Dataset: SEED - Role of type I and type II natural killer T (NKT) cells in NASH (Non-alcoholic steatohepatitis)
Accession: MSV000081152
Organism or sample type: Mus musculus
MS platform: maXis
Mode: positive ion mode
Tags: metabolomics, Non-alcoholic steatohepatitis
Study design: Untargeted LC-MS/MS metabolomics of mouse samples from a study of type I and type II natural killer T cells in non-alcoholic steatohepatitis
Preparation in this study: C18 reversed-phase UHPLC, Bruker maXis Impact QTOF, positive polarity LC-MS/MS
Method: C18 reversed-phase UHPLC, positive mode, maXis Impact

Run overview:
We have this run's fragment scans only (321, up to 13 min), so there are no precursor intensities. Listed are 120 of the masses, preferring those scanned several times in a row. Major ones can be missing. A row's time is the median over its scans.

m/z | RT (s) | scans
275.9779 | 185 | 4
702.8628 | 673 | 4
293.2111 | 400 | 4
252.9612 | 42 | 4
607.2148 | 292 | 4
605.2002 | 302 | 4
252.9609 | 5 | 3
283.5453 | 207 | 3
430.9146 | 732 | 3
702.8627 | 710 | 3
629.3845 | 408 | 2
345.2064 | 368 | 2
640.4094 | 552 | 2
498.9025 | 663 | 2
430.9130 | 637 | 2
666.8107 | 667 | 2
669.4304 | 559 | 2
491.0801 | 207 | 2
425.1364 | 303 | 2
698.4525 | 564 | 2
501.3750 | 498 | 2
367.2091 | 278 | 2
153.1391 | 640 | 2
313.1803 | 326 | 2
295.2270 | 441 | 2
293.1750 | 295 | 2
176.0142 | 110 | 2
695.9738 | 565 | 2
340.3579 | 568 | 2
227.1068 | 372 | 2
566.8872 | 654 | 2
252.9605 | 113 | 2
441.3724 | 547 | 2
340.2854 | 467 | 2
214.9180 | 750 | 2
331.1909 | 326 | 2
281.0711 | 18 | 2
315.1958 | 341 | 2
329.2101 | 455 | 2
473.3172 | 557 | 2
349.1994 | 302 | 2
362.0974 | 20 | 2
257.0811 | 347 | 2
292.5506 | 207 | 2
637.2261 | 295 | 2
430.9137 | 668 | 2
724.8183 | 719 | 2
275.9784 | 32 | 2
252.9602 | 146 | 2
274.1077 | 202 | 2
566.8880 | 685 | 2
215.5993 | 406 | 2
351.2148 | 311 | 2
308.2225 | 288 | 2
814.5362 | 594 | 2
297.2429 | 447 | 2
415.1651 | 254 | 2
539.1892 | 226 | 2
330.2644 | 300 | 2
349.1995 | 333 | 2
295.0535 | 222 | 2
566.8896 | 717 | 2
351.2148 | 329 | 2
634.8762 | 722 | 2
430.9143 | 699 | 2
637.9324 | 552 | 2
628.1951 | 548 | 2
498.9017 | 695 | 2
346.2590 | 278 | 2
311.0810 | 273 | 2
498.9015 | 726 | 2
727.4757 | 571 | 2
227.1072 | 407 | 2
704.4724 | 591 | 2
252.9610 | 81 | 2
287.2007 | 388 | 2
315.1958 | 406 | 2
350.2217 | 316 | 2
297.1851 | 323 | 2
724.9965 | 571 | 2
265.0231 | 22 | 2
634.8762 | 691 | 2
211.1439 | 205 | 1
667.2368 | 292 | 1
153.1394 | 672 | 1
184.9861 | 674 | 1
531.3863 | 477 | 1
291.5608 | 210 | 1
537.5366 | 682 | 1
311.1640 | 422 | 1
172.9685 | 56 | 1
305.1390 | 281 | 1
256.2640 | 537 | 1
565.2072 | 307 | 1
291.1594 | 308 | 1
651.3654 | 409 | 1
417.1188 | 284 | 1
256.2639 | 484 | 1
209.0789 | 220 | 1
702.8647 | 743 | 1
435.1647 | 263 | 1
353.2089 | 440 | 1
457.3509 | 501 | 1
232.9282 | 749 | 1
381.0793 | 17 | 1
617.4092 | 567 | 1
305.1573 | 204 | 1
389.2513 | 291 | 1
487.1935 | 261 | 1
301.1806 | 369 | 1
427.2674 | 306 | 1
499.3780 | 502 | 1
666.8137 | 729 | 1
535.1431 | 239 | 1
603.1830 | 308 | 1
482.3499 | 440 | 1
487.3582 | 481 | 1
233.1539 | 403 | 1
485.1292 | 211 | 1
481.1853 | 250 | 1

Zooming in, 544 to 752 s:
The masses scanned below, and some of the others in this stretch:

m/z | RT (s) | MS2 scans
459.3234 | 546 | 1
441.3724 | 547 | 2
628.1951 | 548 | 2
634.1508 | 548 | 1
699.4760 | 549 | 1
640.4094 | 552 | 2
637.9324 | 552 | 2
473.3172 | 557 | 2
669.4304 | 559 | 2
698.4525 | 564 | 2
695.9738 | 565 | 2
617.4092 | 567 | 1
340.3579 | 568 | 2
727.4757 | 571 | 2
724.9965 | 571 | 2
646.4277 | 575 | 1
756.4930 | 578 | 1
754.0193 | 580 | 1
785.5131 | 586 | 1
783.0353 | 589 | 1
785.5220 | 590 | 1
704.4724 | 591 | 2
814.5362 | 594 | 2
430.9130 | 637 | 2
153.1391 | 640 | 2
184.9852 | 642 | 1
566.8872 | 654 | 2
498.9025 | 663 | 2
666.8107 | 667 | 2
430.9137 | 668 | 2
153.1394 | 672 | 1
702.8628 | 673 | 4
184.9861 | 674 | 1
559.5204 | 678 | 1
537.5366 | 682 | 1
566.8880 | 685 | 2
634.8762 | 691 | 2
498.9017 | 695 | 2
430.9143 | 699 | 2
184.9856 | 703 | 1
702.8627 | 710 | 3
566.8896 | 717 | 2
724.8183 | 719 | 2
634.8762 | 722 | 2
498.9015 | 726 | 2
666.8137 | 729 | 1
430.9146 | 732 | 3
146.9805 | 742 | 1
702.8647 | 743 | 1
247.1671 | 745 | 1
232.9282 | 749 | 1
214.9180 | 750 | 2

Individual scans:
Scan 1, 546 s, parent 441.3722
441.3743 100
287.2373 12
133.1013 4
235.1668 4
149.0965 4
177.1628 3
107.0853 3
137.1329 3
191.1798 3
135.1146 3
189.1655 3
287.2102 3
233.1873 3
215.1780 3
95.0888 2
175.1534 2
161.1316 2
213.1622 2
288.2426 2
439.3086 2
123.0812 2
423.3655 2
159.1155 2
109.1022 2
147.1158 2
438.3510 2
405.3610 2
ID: [M+H]+ of C30H48O2; a weak lead is 11-oxo-alpha-amyrin, CC1CCC2(C)CCC3(C)C(=CC(=O)C4C5(C)CCC(O)C(C)(C)C5CCC43C)C2C1C or something close to it. Confidence 0.58. Class: Prenol lipids.
Possible structures for C30H48O2 [M+H]+ (probability): 11-oxo-alpha-amyrin, CC1CCC2(C)CCC3(C)C(=CC(=O)C4C5(C)CCC(O)C(C)(C)C5CCC43C)C2C1C (0.18); 11-oxo-beta-amyrin, CC1(C)CCC2(C)CCC3(C)C(=CC(=O)C4C5(C)CCC(O)C(C)(C)C5CCC43C)C2C1 (0.09); none of these (0.73)
Peak assignments: 441.3743 C30H49O2+ precursor; 423.3655 C30H47O+ (loss of H2O); 287.2373 C20H31O+; 191.1798 C14H23+; 177.1628 C13H21+; 161.1316 C12H17+; 149.0965 C10H13O+; 137.1329 C10H17+; 133.1013 C10H13+; 123.0812 C8H11O+; 109.1022 C8H13+; 107.0853 C8H11+

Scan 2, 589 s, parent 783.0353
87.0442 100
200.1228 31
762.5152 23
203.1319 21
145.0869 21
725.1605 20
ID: Low-mass fragments fit 145.0869 C7H13O3+, 87.0442 C4H7O2+.

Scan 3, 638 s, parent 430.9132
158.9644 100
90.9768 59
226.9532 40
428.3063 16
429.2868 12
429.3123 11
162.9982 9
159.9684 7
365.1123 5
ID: Likely salt cluster ion. Confidence 0.84.

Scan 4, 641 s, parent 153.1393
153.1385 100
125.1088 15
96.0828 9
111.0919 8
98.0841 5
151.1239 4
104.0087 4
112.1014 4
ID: Tentative composition C9H17N2+. This scan alone may not settle the call.

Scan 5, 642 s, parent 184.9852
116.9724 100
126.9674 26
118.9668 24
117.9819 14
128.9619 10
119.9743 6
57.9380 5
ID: Likely inorganic or metal-containing ion. Confidence 0.80.

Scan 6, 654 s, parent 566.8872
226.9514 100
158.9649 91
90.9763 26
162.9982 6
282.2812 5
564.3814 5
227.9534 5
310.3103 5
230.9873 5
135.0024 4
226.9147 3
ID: Likely salt cluster ion. Confidence 0.80.

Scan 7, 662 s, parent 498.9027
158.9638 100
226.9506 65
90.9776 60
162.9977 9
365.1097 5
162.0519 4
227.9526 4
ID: Likely salt cluster ion. Confidence 0.96.

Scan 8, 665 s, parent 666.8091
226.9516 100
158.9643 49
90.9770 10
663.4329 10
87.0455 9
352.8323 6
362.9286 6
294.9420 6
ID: Likely inorganic or metal-containing ion. Confidence 0.80.

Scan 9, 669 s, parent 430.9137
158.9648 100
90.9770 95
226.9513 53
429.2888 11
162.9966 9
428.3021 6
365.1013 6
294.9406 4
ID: Likely salt cluster ion. Confidence 0.80.

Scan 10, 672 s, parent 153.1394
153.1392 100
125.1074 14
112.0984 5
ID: Tentative composition C9H17N2+. This scan alone may not settle the call. Confidence 0.84.
Peak assignments: 153.1392 C9H17N2+ precursor; 125.1074 C7H13N2+ (loss of C2H4)

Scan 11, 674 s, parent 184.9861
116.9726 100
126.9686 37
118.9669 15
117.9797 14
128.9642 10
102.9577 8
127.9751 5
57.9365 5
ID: Likely inorganic or metal-containing ion. Confidence 0.80.

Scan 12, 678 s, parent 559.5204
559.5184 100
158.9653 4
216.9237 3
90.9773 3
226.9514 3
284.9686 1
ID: Composition C34H68N2NaO2+; not identified further. Another ion of the same compound would help confirm this.

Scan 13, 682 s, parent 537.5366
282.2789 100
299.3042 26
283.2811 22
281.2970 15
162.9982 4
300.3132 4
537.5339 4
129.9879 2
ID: [M+H]+ of C34H68N2O2; a weak lead is N-[2-(hexadecanoylamino)ethyl]hexadecanamide, CCCCCCCCCCCCCCCC(=O)NCCNC(=O)CCCCCCCCCCCCCCC or something close to it. Confidence 0.68. Class: Fatty Acyls.
Peak assignments: 537.5339 C34H69N2O2+ precursor; 299.3042 C18H39N2O+; 282.2789 C18H36NO+; 281.2970 C18H37N2+

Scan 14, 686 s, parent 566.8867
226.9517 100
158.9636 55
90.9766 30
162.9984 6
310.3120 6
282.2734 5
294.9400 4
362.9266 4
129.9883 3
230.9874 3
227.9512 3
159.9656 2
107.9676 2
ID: Likely salt cluster ion. Confidence 0.80.

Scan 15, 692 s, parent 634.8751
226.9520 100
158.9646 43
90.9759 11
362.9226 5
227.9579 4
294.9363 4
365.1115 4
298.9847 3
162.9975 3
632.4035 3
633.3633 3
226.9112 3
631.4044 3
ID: Likely salt cluster ion. Confidence 0.80.

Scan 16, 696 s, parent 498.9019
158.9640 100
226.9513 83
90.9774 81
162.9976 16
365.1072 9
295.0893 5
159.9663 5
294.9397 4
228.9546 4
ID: Likely salt cluster ion. Confidence 0.96.

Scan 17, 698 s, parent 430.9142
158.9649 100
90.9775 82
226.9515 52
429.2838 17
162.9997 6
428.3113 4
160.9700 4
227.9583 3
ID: Likely salt cluster ion. Confidence 0.84.

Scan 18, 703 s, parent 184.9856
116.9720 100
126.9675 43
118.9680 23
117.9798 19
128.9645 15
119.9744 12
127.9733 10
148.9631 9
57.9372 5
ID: Likely inorganic or metal-containing ion. Confidence 0.80.

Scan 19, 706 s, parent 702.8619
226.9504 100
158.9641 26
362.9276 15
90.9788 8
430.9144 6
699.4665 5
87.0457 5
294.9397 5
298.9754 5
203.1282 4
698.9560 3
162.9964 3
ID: Likely salt cluster ion. This scan alone may not settle the call. Confidence 0.73.

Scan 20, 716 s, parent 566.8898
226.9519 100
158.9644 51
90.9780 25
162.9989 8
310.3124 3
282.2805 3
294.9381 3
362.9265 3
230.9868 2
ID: Likely salt cluster ion. Confidence 0.80.

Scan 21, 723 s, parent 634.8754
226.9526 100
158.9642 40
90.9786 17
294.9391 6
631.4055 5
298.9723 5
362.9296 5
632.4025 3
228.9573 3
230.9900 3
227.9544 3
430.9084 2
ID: Likely salt cluster ion. Confidence 0.80.

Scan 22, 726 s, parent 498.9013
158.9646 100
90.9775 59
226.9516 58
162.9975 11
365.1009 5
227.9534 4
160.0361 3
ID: Likely salt cluster ion. Confidence 0.96.

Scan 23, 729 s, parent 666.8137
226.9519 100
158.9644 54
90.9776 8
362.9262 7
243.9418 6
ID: Likely inorganic or metal-containing ion. Confidence 0.80.

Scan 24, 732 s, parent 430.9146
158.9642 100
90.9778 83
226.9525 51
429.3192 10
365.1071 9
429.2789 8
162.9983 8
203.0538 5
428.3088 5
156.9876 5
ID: Likely salt cluster ion. Confidence 0.84.

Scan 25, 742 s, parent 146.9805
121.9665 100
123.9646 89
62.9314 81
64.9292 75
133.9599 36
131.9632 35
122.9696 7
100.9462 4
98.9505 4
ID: Likely inorganic or metal-containing ion. Confidence 0.80.

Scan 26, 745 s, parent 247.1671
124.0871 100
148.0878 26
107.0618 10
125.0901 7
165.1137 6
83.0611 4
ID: Tentative composition C12H19N6+. Confidence 0.74.
Peak assignments: 165.1137 C8H13N4+ (loss of C4H6N2); 148.0878 C8H10N3+ (loss of C4H9N3); 124.0871 C6H10N3+

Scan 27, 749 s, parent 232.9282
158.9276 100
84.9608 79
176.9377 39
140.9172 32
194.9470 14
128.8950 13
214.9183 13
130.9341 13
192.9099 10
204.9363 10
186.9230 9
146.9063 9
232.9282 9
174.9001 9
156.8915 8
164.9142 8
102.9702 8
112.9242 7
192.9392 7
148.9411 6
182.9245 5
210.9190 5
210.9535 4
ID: Likely inorganic or metal-containing ion. Confidence 0.80.

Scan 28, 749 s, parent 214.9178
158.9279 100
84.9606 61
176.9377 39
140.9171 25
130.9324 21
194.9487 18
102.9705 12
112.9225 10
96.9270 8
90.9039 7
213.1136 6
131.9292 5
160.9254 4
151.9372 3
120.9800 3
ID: Likely inorganic or metal-containing ion. Confidence 0.80.

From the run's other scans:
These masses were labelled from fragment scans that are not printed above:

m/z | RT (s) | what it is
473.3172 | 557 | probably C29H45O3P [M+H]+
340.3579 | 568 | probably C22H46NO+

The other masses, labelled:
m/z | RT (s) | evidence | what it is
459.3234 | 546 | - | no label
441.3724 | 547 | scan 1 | tentatively 11-oxo-alpha-amyrin or an isomer, C30H48O2 [M+H]+
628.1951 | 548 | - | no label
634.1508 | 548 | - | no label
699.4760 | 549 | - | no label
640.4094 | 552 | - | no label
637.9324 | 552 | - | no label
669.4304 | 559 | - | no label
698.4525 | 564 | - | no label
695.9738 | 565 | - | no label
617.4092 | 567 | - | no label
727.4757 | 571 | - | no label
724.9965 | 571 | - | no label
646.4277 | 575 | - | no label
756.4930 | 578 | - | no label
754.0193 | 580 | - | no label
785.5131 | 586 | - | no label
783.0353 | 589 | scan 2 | no label
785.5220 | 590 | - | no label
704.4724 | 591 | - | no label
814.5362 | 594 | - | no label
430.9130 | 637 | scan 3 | probably a salt cluster ion
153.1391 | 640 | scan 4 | tentatively C9H17N2+
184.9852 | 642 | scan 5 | probably an inorganic or metal-containing ion
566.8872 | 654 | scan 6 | probably a salt cluster ion
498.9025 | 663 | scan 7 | probably a salt cluster ion
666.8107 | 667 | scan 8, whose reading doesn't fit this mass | no label
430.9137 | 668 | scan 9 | probably a salt cluster ion
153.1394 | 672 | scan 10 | tentatively C9H17N2+
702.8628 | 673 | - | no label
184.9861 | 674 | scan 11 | probably an inorganic or metal-containing ion
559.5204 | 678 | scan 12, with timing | probably [M+Na]+ of the molecule that gives 537.5366 (tentatively N-[2-(hexadecanoylamino)ethyl]hexadecanamide or an isomer), usually a lab contaminant
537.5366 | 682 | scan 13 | tentatively N-[2-(hexadecanoylamino)ethyl]hexadecanamide or an isomer, C34H68N2O2 [M+H]+, usually a lab contaminant
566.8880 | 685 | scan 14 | probably a salt cluster ion
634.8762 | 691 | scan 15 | probably a salt cluster ion
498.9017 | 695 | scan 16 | probably a salt cluster ion
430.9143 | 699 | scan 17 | probably a salt cluster ion
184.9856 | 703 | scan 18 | probably an inorganic or metal-containing ion
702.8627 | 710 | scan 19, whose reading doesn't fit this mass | no label
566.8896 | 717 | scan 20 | probably a salt cluster ion
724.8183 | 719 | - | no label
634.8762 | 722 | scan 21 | probably a salt cluster ion
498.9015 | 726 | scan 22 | probably a salt cluster ion
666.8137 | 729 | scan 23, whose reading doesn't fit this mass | no label
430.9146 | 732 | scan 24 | probably a salt cluster ion
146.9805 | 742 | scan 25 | probably an inorganic or metal-containing ion
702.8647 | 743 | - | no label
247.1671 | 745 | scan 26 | tentatively C12H19N6+
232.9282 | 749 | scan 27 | probably an inorganic or metal-containing ion
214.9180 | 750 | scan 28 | probably an inorganic or metal-containing ion

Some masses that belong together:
- At 682 s, 2 masses probably come from one molecule, tentatively N-[2-(hexadecanoylamino)ethyl]hexadecanamide or an isomer (C34H68N2O2), usually a lab contaminant: 537.5366 [M+H]+ and 559.5204 [M+Na]+.